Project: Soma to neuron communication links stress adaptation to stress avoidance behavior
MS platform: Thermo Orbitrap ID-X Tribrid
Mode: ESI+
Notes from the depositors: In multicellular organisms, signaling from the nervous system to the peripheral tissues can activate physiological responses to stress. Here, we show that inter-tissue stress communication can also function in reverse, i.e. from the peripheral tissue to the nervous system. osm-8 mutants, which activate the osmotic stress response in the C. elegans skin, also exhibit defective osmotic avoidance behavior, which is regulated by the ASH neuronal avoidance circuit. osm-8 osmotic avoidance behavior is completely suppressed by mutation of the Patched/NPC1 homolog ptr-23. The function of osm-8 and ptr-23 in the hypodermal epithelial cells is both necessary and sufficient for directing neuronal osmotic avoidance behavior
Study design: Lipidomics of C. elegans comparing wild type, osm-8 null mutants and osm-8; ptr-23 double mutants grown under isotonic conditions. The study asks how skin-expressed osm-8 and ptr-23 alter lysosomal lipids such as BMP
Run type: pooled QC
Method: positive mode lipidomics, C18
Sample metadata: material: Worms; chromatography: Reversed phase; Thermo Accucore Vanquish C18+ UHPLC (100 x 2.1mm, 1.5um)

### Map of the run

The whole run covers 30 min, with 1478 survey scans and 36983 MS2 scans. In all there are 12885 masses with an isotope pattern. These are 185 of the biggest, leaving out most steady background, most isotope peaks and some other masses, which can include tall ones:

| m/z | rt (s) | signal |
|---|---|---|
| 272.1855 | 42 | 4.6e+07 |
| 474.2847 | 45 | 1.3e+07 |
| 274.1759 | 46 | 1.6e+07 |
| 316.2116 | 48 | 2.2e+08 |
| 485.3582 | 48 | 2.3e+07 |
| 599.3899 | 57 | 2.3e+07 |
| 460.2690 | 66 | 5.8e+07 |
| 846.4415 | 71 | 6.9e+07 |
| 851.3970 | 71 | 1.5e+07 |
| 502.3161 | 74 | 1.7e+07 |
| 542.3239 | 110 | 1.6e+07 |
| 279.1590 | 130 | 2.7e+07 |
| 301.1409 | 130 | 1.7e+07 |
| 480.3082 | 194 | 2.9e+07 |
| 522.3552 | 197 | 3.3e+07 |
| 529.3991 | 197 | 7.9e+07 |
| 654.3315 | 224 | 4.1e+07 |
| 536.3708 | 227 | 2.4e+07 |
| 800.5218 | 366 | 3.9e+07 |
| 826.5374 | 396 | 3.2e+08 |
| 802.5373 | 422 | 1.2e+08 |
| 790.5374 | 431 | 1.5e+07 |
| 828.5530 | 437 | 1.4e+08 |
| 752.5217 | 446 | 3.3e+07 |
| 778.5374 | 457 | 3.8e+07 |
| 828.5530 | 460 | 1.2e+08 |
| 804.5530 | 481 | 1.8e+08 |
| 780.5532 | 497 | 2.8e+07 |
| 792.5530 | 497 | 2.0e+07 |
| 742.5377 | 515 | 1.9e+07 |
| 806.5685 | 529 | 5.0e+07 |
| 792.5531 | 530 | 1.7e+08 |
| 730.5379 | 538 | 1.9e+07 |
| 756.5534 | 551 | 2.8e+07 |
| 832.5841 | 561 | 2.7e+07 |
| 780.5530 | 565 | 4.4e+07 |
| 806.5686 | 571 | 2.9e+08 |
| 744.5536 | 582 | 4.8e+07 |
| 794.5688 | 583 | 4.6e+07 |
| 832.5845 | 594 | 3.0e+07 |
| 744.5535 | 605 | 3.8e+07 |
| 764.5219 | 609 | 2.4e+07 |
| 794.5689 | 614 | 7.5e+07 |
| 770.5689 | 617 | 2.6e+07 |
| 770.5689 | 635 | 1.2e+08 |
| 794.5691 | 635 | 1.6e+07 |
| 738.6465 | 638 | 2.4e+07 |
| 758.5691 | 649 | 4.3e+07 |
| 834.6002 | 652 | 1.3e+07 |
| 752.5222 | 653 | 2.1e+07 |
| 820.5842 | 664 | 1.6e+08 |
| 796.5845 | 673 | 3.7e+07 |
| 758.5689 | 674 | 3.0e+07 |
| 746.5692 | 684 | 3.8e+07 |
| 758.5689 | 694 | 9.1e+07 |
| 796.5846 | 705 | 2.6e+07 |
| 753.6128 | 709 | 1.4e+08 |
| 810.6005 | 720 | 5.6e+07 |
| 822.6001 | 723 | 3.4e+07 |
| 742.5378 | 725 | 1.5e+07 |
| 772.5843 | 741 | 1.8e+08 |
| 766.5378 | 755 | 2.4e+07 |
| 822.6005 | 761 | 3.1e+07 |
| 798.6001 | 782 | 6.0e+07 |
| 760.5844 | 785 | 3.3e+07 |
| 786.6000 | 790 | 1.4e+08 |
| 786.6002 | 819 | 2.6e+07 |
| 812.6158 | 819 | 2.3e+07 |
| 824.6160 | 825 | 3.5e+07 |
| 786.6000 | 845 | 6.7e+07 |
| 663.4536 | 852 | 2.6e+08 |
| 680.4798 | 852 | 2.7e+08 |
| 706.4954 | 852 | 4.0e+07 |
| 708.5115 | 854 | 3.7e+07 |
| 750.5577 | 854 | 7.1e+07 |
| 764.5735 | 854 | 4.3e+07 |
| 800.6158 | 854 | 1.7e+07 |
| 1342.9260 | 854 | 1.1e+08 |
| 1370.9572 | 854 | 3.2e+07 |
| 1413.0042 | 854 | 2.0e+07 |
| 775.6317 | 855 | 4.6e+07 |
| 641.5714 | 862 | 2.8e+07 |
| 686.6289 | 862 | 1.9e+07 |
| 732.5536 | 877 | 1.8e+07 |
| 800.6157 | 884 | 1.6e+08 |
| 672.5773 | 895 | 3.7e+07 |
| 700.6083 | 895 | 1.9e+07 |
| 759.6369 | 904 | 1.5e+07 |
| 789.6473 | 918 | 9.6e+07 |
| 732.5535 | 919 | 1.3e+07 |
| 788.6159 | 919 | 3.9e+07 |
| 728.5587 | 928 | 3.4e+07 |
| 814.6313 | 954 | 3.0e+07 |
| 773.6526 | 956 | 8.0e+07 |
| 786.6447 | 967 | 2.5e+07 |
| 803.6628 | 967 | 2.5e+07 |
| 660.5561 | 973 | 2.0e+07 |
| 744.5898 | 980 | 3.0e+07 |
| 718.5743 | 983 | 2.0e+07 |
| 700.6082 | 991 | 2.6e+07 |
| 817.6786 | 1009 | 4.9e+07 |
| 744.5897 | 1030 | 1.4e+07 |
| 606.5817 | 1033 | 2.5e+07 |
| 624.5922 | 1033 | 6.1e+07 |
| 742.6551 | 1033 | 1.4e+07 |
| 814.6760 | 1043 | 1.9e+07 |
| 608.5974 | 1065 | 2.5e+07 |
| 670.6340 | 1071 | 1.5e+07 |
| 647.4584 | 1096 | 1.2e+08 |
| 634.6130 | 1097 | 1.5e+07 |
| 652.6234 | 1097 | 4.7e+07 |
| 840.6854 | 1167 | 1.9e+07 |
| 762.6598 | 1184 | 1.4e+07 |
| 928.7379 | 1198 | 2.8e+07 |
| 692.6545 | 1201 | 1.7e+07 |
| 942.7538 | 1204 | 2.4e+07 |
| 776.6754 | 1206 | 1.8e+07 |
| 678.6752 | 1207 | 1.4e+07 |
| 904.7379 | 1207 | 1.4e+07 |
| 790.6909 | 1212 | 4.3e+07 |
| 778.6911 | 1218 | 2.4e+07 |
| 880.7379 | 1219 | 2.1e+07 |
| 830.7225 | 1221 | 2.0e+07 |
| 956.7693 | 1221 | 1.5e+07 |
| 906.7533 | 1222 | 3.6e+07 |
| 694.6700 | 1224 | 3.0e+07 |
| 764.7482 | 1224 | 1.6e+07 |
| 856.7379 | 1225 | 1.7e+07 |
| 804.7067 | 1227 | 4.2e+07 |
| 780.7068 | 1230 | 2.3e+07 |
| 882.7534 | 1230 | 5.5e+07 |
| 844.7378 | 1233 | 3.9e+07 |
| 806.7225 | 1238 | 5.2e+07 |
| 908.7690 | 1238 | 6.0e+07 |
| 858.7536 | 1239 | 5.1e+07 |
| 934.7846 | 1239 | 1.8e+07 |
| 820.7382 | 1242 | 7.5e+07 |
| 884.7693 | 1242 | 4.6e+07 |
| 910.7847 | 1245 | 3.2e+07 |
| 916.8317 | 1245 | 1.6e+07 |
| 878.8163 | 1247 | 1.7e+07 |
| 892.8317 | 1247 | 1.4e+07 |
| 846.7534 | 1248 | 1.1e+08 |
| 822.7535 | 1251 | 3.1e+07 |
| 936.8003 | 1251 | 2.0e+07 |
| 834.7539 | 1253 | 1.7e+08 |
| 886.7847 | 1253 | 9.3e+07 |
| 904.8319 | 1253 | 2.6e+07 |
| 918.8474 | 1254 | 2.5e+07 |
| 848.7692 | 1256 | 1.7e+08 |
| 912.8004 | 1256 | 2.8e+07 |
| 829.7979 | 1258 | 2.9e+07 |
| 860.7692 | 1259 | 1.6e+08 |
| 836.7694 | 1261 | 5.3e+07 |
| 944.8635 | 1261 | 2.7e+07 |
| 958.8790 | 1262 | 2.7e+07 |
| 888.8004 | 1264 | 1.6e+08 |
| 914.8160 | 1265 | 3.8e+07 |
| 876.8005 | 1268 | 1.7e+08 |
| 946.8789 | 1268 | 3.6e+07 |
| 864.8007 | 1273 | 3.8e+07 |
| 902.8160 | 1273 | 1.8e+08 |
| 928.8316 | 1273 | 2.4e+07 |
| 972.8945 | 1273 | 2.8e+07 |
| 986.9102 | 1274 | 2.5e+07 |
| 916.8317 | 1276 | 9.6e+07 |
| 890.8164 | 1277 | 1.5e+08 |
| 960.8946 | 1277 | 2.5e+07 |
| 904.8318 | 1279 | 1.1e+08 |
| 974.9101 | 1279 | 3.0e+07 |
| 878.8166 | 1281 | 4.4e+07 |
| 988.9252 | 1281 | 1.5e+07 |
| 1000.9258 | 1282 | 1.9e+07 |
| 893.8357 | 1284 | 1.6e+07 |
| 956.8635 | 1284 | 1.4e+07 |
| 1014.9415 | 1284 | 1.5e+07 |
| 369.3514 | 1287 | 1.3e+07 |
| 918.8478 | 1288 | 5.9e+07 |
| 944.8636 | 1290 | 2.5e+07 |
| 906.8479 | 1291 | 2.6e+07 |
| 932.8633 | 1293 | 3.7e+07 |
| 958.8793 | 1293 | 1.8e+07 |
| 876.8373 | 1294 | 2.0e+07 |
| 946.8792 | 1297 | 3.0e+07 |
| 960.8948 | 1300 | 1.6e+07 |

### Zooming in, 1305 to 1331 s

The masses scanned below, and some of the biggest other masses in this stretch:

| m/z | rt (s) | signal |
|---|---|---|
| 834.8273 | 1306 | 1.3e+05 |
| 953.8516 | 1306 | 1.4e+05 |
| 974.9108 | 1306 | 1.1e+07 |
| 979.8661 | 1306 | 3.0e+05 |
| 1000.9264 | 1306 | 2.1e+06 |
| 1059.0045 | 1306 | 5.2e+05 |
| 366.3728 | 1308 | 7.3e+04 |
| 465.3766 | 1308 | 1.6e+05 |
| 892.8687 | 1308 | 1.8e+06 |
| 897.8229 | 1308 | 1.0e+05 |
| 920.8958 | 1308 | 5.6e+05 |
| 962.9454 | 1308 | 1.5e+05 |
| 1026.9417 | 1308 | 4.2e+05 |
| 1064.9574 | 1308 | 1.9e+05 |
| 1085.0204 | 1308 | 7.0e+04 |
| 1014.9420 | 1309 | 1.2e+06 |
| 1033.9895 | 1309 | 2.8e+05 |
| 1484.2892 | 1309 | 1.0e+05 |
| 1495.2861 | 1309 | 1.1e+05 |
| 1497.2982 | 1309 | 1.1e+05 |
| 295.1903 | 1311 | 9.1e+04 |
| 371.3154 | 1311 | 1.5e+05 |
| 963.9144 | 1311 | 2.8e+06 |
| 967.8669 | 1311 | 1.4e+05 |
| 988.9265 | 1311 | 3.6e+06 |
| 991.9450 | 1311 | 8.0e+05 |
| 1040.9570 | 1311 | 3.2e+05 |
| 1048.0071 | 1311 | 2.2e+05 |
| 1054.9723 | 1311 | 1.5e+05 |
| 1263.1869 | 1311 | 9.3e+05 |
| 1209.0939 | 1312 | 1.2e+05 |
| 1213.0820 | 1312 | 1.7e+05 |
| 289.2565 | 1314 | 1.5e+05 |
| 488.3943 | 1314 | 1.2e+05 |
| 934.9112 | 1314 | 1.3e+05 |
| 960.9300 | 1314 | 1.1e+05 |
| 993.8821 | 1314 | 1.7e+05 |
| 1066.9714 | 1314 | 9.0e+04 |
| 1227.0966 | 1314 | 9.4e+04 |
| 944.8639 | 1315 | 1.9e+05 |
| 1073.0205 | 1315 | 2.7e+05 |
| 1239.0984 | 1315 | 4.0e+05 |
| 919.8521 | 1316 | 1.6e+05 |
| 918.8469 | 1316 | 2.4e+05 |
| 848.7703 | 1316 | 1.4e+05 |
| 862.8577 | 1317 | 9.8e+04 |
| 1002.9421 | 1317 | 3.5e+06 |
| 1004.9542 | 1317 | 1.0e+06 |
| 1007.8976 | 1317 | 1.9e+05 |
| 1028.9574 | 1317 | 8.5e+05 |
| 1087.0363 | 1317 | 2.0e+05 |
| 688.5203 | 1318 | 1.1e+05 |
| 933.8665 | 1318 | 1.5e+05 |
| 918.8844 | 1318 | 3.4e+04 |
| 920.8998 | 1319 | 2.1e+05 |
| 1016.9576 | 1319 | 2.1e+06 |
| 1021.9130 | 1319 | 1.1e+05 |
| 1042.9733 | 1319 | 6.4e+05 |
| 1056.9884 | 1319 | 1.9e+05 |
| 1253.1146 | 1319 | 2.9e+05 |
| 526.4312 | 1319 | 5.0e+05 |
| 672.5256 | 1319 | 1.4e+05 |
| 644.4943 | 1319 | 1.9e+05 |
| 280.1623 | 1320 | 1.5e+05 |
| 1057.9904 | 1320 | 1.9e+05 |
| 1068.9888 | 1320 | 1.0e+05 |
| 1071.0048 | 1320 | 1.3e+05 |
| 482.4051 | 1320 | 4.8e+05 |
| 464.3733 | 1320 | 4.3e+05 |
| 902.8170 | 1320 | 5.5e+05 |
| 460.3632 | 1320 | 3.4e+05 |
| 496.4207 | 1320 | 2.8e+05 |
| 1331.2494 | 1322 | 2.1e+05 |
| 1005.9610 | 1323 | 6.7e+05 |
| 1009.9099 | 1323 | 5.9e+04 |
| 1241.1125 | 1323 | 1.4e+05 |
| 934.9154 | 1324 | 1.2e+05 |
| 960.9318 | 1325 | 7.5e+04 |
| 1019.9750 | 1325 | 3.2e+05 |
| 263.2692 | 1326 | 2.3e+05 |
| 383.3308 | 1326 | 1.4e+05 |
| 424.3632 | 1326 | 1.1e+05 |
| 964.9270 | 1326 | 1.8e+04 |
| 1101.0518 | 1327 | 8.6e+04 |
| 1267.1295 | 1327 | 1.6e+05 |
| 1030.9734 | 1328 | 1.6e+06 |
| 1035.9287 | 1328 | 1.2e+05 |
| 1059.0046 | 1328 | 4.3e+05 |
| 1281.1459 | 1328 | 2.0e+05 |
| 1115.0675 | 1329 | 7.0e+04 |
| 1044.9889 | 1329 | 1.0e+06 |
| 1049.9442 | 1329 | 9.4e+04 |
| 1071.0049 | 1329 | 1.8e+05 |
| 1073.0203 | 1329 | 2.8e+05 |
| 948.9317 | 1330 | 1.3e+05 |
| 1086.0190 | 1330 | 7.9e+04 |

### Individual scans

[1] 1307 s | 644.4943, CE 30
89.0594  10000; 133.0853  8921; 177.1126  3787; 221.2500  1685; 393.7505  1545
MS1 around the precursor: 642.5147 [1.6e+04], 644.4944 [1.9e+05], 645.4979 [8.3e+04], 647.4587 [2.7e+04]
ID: [M+NH4]+ of C32H66O11; a weak lead is CCCCCCCCCCCCOCCOCCOCCOCCOCCOCCOCCOCCOCCOCCO or something close to it.
Assigned peaks: 89.0594 C4H9O2+; 133.0853 C6H13O3+; 177.1126 C8H17O4+

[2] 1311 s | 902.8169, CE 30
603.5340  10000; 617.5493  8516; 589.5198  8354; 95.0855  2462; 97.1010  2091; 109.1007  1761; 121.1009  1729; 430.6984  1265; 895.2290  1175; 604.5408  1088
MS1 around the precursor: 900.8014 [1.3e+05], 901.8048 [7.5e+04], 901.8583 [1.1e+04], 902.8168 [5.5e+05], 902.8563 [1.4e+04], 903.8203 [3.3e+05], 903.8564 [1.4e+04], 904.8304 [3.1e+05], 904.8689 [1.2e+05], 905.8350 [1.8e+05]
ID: triacylglycerol; TG 54:3; C57H104O6; [M+NH4]+.
Assigned peaks: 95.0855 C7H11+; 97.1010 C7H13+; 109.1007 C8H13+; 121.1009 C9H13+; 603.5340 C39H71O4+; 604.5408 C39H72O4+•; 617.5493 C40H73O4+

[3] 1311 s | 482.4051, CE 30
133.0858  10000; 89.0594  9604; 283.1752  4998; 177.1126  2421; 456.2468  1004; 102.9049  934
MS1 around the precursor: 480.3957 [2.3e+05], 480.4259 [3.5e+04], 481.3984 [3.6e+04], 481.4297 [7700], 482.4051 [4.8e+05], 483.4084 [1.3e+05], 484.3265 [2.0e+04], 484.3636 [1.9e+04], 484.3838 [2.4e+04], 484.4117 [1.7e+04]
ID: Likely formula C25H52O7 ([M+NH4]+, ion C25H56NO7+). Likely class: Organooxygen compounds.
Chance of each structure for C25H52O7 [M+NH4]+: 0.28 CCCCCCCCCCCCCOCCOCCOCCOCCOCCOCCO; 0.06 CCCCCCCCCCCC(C)OCCOCCOCCOCCOCCOCCO (in silico); 0.66 none of these
Assigned peaks: 283.1752 C12H27O7+

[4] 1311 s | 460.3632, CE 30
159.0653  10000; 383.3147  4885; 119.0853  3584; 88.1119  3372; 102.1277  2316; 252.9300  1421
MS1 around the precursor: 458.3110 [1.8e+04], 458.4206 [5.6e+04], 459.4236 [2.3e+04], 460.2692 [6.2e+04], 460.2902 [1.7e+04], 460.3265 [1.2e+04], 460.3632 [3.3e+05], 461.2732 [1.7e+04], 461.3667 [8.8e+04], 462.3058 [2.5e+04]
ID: The ion is C25H50NO6+.
Assigned peaks: 119.0853 C9H11+; 159.0653 C7H11O4+; 383.3147 C23H43O4+

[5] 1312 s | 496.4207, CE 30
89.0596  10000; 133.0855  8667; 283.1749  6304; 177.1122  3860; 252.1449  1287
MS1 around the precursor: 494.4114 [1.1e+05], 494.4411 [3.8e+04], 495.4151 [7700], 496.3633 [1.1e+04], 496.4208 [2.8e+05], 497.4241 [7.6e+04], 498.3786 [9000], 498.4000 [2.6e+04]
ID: Likely formula C26H54O7 ([M+NH4]+, ion C26H58NO7+). Likely class: Organooxygen compounds.
Assigned peaks: 283.1749 C12H27O7+

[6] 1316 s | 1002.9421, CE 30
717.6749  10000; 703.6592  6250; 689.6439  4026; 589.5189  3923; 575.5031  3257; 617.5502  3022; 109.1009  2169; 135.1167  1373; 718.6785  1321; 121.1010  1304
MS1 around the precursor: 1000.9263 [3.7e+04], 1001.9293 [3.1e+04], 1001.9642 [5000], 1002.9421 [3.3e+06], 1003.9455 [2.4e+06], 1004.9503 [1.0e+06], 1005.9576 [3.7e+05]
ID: [M+NH4]+ of TG 61:2, C64H120O6 (rule-based lipid annotation). Sum composition; the individual chains are not resolved.
Assigned peaks: 109.1009 C8H13+; 121.1010 C9H13+; 135.1167 C10H15+; 575.5031 C37H67O4+; 589.5189 C38H69O4+; 617.5502 C40H73O4+; 689.6439 C45H85O4+; 703.6592 C46H87O4+; 717.6749 C47H89O4+

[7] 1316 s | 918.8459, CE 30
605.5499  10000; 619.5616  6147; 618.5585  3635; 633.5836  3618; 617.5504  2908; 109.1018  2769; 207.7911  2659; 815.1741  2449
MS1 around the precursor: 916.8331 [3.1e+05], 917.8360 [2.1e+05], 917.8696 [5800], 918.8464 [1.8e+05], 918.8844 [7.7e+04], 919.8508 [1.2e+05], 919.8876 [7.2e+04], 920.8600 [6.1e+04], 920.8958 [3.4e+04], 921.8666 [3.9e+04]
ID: [M+NH4]+ of TG 55:2, C58H108O6 (rule-based lipid annotation).
Assigned peaks: 109.1018 C8H13+; 605.5499 C39H73O4+; 617.5504 C40H73O4+; 618.5585 C40H74O4+•

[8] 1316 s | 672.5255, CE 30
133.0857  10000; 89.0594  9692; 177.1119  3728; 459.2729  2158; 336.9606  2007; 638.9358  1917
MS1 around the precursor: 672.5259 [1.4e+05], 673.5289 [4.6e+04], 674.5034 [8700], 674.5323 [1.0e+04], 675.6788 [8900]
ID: Likely formula C34H70O11 ([M+NH4]+, ion C34H74NO11+). Likely class: Organooxygen compounds.
Chance of each structure for C34H70O11 [M+NH4]+: 0.28 CCCCCCCCCCCCCCOCCOCCOCCOCCOCCOCCOCCOCCOCCOCCO; 0.05 CCCCCCCCCCCCC(C)OCCOCCOCCOCCOCCOCCOCCOCCOCCOCCO (in silico); 0.67 none of these
Assigned peaks: 89.0594 C4H9O2+; 133.0857 C6H13O3+; 177.1119 C8H17O4+

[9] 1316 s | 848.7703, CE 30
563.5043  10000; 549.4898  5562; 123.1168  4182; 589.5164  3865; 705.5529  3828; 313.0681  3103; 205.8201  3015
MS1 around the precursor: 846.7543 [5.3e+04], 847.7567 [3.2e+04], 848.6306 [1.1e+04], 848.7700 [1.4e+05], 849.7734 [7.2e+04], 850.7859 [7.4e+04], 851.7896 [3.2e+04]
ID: [M+NH4]+ of TG 50:2, C53H98O6 (rule-based lipid annotation).
Assigned peaks: 123.1168 C9H15+; 589.5164 C38H69O4+

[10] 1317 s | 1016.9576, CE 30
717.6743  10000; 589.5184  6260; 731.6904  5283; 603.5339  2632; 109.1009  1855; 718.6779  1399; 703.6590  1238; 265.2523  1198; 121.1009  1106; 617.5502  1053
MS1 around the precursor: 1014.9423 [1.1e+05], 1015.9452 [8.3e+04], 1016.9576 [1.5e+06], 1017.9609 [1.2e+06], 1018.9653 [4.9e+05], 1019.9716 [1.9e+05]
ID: Level 3: TG 62:2 | C65H122O6 | [M+NH4]+.
Assigned peaks: 109.1009 C8H13+; 121.1009 C9H13+; 265.2523 C18H33O+; 589.5184 C38H69O4+; 603.5339 C39H71O4+; 617.5502 C40H73O4+; 703.6590 C46H87O4+; 717.6743 C47H89O4+; 731.6904 C48H91O4+

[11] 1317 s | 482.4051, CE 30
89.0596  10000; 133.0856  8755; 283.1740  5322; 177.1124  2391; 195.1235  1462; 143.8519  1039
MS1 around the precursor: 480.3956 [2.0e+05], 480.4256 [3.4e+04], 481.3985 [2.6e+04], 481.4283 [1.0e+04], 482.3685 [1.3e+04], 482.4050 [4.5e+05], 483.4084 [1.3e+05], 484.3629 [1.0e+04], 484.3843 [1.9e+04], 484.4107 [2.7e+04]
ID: Likely formula C25H52O7 ([M+NH4]+, ion C25H56NO7+). Likely class: Organooxygen compounds.
Chance of each structure for C25H52O7 [M+NH4]+: 0.28 CCCCCCCCCCCCCOCCOCCOCCOCCOCCOCCO; 0.06 CCCCCCCCCCCC(C)OCCOCCOCCOCCOCCOCCO (in silico); 0.66 none of these
Assigned peaks: 283.1740 C12H27O7+

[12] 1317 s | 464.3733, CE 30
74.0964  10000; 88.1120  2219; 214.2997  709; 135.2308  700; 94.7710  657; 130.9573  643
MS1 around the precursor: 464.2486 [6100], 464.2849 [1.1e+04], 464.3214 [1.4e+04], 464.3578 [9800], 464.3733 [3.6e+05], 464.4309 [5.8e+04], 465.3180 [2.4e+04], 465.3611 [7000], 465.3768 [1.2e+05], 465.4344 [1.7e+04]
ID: The ion is C28H50NO4+.
Assigned peaks: 74.0964 C4H12N+; 88.1120 C5H14N+

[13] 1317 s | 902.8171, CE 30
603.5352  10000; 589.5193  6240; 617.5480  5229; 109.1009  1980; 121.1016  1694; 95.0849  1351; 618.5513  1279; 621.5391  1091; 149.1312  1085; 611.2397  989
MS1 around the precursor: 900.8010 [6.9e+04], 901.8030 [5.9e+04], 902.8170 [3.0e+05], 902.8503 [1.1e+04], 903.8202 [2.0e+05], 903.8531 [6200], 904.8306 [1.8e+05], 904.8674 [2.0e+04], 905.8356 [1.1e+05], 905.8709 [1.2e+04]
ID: Level 3: TG 54:3 | C57H104O6 | [M+NH4]+.
Assigned peaks: 95.0849 C7H11+; 109.1009 C8H13+; 121.1016 C9H13+; 589.5193 C38H69O4+; 603.5352 C39H71O4+; 617.5480 C40H73O4+

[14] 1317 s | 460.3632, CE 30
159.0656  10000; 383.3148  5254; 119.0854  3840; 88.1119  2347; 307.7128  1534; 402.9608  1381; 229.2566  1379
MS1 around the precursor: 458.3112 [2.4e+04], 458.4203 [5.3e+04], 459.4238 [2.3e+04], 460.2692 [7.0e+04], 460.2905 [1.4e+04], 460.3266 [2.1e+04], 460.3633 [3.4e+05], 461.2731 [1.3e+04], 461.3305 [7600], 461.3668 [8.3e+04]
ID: The ion is C25H50NO6+.
Assigned peaks: 119.0854 C9H11+; 159.0656 C7H11O4+; 383.3148 C23H43O4+

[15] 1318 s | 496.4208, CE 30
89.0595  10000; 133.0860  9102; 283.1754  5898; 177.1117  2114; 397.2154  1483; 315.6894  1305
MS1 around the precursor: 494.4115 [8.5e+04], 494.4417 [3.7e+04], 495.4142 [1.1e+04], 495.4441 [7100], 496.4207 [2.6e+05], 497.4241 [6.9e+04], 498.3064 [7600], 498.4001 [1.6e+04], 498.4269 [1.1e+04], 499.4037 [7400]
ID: Likely formula C26H54O7 ([M+NH4]+, ion C26H58NO7+).
Assigned peaks: 283.1754 C12H27O7+

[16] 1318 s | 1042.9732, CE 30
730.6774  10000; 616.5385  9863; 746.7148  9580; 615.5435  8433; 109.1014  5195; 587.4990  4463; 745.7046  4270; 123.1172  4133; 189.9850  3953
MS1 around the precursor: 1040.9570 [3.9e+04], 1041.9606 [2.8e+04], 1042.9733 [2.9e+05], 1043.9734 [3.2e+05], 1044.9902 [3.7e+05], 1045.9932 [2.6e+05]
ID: The ion is C67H128NO6+. Likely class: Glycerolipids.
Assigned peaks: 109.1014 C8H13+; 123.1172 C9H15+; 745.7046 C49H93O4+

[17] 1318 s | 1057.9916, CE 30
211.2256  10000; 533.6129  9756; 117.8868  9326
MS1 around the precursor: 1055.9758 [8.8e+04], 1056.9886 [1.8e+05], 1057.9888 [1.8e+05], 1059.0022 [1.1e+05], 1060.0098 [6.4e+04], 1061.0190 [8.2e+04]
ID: Tentative composition C68H130NO6+. The selected precursor is its M+1 isotope peak.

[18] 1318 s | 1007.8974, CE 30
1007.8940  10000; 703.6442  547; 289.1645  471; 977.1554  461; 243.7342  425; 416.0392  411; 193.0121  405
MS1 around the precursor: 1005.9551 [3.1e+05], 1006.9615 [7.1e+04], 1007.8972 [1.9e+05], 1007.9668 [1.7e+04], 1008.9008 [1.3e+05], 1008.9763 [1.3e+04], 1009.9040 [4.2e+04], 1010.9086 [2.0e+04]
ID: Comes out with scan 6, and the two masses fit one molecule, C64H120O6, as [M+NH4]+ there and [M+Na]+ here. That would make the ion C64H120NaO6+.

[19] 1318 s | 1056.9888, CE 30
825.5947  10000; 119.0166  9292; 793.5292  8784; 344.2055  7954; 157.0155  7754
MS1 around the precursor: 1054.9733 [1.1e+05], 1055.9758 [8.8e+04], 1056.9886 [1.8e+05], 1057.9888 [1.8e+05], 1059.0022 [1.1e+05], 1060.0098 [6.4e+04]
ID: Tentative composition C68H130NO6+. A better scan would help confirm this. Much of the strong signal is not assigned to this ion.

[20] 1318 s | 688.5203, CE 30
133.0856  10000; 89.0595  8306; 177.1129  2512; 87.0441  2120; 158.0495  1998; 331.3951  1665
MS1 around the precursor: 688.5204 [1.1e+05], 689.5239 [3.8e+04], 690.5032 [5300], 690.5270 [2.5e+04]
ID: Likely formula C34H70O12 ([M+NH4]+, ion C34H74NO12+). Likely class: Organooxygen compounds.
Chance of each structure for C34H70O12 [M+NH4]+: 0.36 CCCCCCCCCCCCOCCOCCOCCOCCOCCOCCOCCOCCOCCOCCOCCO; 0.04 CCCCCCCCCCC(C)OCCOCCOCCOCCOCCOCCOCCOCCOCCOCCOCCO (in silico); 0.60 none of these
Assigned peaks: 87.0441 C4H7O2+; 89.0595 C4H9O2+; 133.0856 C6H13O3+

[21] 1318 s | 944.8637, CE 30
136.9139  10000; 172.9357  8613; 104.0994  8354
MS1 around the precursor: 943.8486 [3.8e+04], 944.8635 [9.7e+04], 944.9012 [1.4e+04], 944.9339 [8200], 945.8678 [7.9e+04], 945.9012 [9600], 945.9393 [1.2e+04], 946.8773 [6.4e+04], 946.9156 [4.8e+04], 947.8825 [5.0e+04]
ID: Tentative composition C60H114NO6+. Much of the strong signal is not assigned to this ion.

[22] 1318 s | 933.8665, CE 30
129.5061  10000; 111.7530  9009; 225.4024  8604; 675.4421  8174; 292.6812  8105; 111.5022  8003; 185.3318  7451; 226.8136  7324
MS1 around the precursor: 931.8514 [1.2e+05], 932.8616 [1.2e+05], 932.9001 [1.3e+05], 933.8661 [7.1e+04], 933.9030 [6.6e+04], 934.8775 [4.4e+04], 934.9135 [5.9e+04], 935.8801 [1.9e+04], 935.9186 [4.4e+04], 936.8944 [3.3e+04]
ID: Tentative composition C59H114NO6+. The selected precursor is its M+1 isotope peak.

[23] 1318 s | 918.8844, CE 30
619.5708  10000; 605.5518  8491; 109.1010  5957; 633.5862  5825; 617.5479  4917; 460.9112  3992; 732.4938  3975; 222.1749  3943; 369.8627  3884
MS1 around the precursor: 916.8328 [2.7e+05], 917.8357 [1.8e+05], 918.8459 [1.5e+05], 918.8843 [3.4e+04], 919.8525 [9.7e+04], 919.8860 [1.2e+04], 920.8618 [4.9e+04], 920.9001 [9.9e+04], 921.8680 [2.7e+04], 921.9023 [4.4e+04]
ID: Tentative composition C59H116NO5+. The spectrum may be mixed.

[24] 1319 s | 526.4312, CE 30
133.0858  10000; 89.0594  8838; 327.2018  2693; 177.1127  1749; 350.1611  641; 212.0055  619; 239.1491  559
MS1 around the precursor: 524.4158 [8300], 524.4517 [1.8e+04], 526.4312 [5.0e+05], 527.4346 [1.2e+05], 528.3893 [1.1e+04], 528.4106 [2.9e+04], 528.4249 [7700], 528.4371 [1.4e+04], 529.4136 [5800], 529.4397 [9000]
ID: Likely formula C27H56O8 ([M+NH4]+, ion C27H60NO8+). Likely class: Organooxygen compounds.
Chance of each structure for C27H56O8 [M+NH4]+: 0.19 CCCCCCCCCCCCCOCCOCCOCCOCCOCCOCCOCCO; 0.10 CCCCCCCCCCCC(C)OCCOCCOCCOCCOCCOCCOCCO (in silico); 0.71 none of these
Assigned peaks: 239.1491 C10H23O6+

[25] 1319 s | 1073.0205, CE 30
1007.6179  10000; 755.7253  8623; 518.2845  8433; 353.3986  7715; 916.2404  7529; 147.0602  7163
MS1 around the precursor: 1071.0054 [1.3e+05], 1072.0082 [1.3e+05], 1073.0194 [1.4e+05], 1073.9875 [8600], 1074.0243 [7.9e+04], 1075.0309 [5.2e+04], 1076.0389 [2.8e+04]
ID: Tentative composition C69H134NO6+.

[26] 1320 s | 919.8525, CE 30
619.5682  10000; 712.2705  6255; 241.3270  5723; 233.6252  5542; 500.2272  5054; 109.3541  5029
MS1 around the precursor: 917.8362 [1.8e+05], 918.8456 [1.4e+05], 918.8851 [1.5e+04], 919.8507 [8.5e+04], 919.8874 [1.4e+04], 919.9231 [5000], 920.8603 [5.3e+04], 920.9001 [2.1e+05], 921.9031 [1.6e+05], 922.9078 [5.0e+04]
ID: The ion is C58H112NO6+. The selected precursor is its M+1 isotope peak.

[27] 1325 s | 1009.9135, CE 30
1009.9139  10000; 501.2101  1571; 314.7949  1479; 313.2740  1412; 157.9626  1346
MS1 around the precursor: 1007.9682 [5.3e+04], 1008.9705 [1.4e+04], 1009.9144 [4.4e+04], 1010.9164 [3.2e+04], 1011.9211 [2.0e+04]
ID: Tentative composition C64H122NaO6+. This ion alone may not settle the call.

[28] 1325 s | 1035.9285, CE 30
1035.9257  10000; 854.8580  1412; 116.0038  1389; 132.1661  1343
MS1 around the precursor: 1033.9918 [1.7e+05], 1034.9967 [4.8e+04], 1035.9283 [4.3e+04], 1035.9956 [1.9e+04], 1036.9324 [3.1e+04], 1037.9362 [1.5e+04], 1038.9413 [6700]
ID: The ion is C66H124NaO6+. This ion alone may not settle the call.

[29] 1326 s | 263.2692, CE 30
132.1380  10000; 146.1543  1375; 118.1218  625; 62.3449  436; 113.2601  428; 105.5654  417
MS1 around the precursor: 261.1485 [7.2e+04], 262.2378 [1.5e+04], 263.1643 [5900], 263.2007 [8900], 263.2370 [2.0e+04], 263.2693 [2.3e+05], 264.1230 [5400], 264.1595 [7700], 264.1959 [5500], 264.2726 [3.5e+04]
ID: Tentative composition C14H35N2O2+. A better scan would help confirm this.
Assigned peaks: 118.1218 C6H16NO+; 132.1380 C7H18NO+; 146.1543 C8H20NO+

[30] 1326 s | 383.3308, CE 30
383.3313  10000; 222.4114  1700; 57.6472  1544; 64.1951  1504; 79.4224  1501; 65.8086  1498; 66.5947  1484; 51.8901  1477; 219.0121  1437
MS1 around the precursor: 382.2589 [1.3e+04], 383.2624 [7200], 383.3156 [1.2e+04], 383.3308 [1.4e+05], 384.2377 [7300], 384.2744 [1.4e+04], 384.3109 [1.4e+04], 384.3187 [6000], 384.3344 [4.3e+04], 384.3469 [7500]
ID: Tentative composition C27H43O+. A better scan would help confirm this. Much of the strong signal is not assigned to this ion.

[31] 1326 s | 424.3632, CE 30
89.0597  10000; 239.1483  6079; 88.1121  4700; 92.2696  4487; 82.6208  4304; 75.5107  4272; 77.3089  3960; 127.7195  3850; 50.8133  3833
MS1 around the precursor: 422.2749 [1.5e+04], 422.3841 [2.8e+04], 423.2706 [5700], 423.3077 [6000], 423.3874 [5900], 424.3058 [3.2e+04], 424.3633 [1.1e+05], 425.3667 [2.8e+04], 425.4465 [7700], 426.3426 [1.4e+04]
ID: Tentative composition C22H50NO6+. Much of the strong signal is not assigned to this ion.

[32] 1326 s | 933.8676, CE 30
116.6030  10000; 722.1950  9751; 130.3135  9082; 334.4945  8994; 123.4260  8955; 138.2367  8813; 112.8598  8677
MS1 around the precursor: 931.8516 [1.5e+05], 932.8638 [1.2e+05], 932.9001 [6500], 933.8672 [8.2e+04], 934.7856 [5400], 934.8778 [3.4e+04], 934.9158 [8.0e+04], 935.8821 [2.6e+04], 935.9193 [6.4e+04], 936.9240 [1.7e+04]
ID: Tentative composition C59H114NO6+. The selected precursor is its M+1 isotope peak.

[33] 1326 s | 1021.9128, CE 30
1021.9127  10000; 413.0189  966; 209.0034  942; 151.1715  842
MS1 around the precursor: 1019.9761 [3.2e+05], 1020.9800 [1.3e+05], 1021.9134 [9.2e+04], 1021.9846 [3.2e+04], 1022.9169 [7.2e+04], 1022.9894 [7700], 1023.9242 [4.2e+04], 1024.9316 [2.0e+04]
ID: Comes out with scan 10, and the two masses fit one molecule, C65H122O6, as [M+NH4]+ there and [M+Na]+ here. The ion is then C65H122NaO6+.

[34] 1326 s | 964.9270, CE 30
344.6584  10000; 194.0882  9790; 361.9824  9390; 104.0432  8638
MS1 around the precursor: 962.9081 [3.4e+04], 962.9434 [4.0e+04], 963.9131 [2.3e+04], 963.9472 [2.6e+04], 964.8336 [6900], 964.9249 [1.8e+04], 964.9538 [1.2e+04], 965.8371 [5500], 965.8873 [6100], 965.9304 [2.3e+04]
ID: Tentative composition C61H122NO6+. A better scan would help confirm this. Much of the strong signal is not assigned to this ion. The spectrum may be mixed.

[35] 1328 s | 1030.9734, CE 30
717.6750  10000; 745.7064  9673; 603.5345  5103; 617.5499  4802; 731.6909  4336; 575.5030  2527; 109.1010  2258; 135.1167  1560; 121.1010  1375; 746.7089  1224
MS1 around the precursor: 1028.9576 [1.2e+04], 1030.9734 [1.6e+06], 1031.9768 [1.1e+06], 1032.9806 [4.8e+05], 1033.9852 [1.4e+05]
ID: Likely formula C66H124O6 ([M+NH4]+, ion C66H128NO6+). Likely class: Glycerolipids.
Assigned peaks: 109.1010 C8H13+; 121.1010 C9H13+; 135.1167 C10H15+; 575.5030 C37H67O4+; 603.5345 C39H71O4+; 617.5499 C40H73O4+; 717.6750 C47H89O4+; 731.6909 C48H91O4+; 745.7064 C49H93O4+

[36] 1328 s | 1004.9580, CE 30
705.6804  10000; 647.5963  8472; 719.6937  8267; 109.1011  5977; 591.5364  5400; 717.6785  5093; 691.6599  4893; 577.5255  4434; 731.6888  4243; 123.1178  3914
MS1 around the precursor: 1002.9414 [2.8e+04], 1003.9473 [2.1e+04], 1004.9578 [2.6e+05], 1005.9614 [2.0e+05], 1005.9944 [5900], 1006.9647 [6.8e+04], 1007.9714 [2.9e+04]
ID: Tentative composition C64H126NO6+. A better scan would help confirm this.

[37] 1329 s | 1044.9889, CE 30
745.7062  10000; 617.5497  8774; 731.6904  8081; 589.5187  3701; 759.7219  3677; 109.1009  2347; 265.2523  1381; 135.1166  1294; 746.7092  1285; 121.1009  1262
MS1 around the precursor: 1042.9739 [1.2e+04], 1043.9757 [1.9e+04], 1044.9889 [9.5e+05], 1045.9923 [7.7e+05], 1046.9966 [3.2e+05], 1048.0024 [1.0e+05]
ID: Likely formula C67H126O6 ([M+NH4]+, ion C67H130NO6+).
Assigned peaks: 109.1009 C8H13+; 121.1009 C9H13+; 135.1166 C10H15+; 265.2523 C18H33O+; 589.5187 C38H69O4+; 617.5497 C40H73O4+; 731.6904 C48H91O4+; 745.7062 C49H93O4+; 759.7219 C50H95O4+

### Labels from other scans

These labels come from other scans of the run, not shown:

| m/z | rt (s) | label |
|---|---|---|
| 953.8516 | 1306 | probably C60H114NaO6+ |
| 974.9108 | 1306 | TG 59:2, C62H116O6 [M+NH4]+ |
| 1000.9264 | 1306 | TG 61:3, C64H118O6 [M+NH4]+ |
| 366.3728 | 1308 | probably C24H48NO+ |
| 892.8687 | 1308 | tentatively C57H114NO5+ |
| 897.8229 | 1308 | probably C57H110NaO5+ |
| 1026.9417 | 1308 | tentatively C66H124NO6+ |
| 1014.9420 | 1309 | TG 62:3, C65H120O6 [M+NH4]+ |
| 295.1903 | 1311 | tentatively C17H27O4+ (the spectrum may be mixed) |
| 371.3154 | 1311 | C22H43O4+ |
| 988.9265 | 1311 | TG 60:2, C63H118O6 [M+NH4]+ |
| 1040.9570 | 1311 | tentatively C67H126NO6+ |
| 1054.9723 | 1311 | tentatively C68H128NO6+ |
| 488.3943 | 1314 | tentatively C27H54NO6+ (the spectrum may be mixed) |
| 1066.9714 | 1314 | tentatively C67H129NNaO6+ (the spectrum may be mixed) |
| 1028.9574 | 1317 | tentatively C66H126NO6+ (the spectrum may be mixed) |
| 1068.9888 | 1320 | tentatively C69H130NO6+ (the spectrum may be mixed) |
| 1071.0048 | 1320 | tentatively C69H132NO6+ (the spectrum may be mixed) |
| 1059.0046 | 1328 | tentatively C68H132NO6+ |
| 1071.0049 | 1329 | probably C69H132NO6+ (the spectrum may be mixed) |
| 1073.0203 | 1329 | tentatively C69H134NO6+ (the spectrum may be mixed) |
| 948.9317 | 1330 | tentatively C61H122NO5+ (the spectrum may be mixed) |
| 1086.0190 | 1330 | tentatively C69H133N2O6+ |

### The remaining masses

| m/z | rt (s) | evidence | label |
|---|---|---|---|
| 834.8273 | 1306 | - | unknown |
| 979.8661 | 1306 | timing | probably [M+Na]+ of the molecule that gives 974.9108 (TG 59:2) |
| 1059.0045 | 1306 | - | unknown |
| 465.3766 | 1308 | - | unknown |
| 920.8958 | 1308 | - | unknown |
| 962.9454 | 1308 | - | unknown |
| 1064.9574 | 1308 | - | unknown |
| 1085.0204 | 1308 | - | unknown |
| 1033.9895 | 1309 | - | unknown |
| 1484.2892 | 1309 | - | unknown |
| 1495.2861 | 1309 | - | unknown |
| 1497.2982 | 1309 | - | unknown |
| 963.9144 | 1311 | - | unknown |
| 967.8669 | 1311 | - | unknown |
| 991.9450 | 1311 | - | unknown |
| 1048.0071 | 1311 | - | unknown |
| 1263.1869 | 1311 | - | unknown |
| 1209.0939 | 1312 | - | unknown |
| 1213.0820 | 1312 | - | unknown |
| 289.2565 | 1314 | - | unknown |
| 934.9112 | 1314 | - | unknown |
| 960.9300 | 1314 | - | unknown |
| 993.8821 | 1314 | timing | probably [M+Na]+ of the molecule that gives 988.9265 (TG 60:2) |
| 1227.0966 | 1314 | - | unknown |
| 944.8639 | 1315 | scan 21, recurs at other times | tentatively C60H114NO6+ (the spectrum may be mixed) (perhaps background, or a peak's tail) |
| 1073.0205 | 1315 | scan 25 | tentatively C69H134NO6+ |
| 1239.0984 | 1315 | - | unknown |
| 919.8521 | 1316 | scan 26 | perhaps an isotope peak of C58H112NO6+ |
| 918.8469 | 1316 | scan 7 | TG 55:2, C58H108O6 [M+NH4]+ |
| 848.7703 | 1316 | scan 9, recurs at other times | TG 50:2, C53H98O6 [M+NH4]+ (perhaps background, or a peak's tail) |
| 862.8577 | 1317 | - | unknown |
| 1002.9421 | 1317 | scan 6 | TG 61:2, C64H120O6 [M+NH4]+ |
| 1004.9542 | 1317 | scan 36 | tentatively C64H126NO6+ |
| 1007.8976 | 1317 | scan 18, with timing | probably [M+Na]+ of the molecule that gives 1002.9421 (TG 61:2) |
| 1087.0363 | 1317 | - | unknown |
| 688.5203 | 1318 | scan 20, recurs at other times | probably C34H70O12 [M+NH4]+ (perhaps background, or a peak's tail) |
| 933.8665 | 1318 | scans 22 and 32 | perhaps an isotope peak of C59H114NO6+ |
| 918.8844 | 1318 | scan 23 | tentatively C59H116NO5+ (the spectrum may be mixed) |
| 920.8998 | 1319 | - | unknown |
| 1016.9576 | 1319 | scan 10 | TG 62:2, C65H122O6 [M+NH4]+ |
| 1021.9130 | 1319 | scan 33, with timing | probably [M+Na]+ of the molecule that gives 1016.9576 (TG 62:2) |
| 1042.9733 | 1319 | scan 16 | C67H128NO6+ |
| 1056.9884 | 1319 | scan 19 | tentatively C68H130NO6+ (the spectrum may be mixed) |
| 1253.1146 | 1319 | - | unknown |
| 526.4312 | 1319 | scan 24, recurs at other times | probably C27H56O8 [M+NH4]+ (perhaps background, or a peak's tail) |
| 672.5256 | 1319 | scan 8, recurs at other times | probably C34H70O11 [M+NH4]+ (perhaps background, or a peak's tail) |
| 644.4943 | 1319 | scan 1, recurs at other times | tentatively CCCCCCCCCCCCOCCOCCOCCOCCOCCOCCOCCOCCOCCOCCO or an isomer, C32H66O11 [M+NH4]+, usually a lab contaminant (perhaps background, or a peak's tail) |
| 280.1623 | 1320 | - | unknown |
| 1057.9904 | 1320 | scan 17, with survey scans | probably an isotope peak of 1056.9884 |
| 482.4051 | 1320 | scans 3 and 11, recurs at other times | probably C25H52O7 [M+NH4]+ (perhaps background, or a peak's tail) |
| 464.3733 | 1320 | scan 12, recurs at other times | C28H50NO4+ (perhaps background, or a peak's tail) |
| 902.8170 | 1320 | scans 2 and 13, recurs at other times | TG 54:3, C57H104O6 [M+NH4]+ (perhaps background, or a peak's tail) |
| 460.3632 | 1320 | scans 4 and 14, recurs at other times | C25H50NO6+ (perhaps background, or a peak's tail) |
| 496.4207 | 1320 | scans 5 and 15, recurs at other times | probably C26H54O7 [M+NH4]+ (perhaps background, or a peak's tail) |
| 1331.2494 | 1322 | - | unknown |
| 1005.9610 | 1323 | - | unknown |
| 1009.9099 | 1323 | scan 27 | tentatively C64H122NaO6+ |
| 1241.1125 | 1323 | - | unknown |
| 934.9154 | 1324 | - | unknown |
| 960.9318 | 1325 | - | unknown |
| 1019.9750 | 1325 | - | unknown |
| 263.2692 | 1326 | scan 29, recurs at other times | tentatively C14H35N2O2+ (perhaps background, or a peak's tail) |
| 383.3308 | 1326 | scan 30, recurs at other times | tentatively C27H43O+ (the spectrum may be mixed) (perhaps background, or a peak's tail) |
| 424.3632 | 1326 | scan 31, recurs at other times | tentatively C22H50NO6+ (the spectrum may be mixed) (perhaps background, or a peak's tail) |
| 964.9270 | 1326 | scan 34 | tentatively C61H122NO6+ (the spectrum may be mixed) |
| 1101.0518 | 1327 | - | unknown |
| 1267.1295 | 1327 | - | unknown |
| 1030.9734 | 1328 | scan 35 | probably C66H124O6 [M+NH4]+ |
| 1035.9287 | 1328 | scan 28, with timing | probably [M+Na]+ of the molecule that gives 1030.9734 (C66H124O6) |
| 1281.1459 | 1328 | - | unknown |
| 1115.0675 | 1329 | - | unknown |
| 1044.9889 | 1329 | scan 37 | probably C67H126O6 [M+NH4]+ |
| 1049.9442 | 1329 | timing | probably [M+Na]+ of the molecule that gives 1044.9889 (C67H126O6) |

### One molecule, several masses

- At 1306 s, 2 masses probably come from one molecule, TG 59:2 (C62H116O6): 974.9108 [M+NH4]+ and 979.8661 [M+Na]+.
- At 1311 s, 2 masses probably come from one molecule, TG 60:2 (C63H118O6): 988.9265 [M+NH4]+ and 993.8821 [M+Na]+.
- At 1317 s, 2 masses probably come from one molecule, TG 61:2 (C64H120O6): 1002.9421 [M+NH4]+ and 1007.8976 [M+Na]+.
- At 1319 s, 2 masses probably come from one molecule, TG 62:2 (C65H122O6): 1016.9576 [M+NH4]+ and 1021.9130 [M+Na]+.
- At 1328 s, 2 masses probably come from one molecule, C66H124O6: 1030.9734 [M+NH4]+ and 1035.9287 [M+Na]+.
- At 1329 s, 2 masses probably come from one molecule, C67H126O6: 1044.9889 [M+NH4]+ and 1049.9442 [M+Na]+.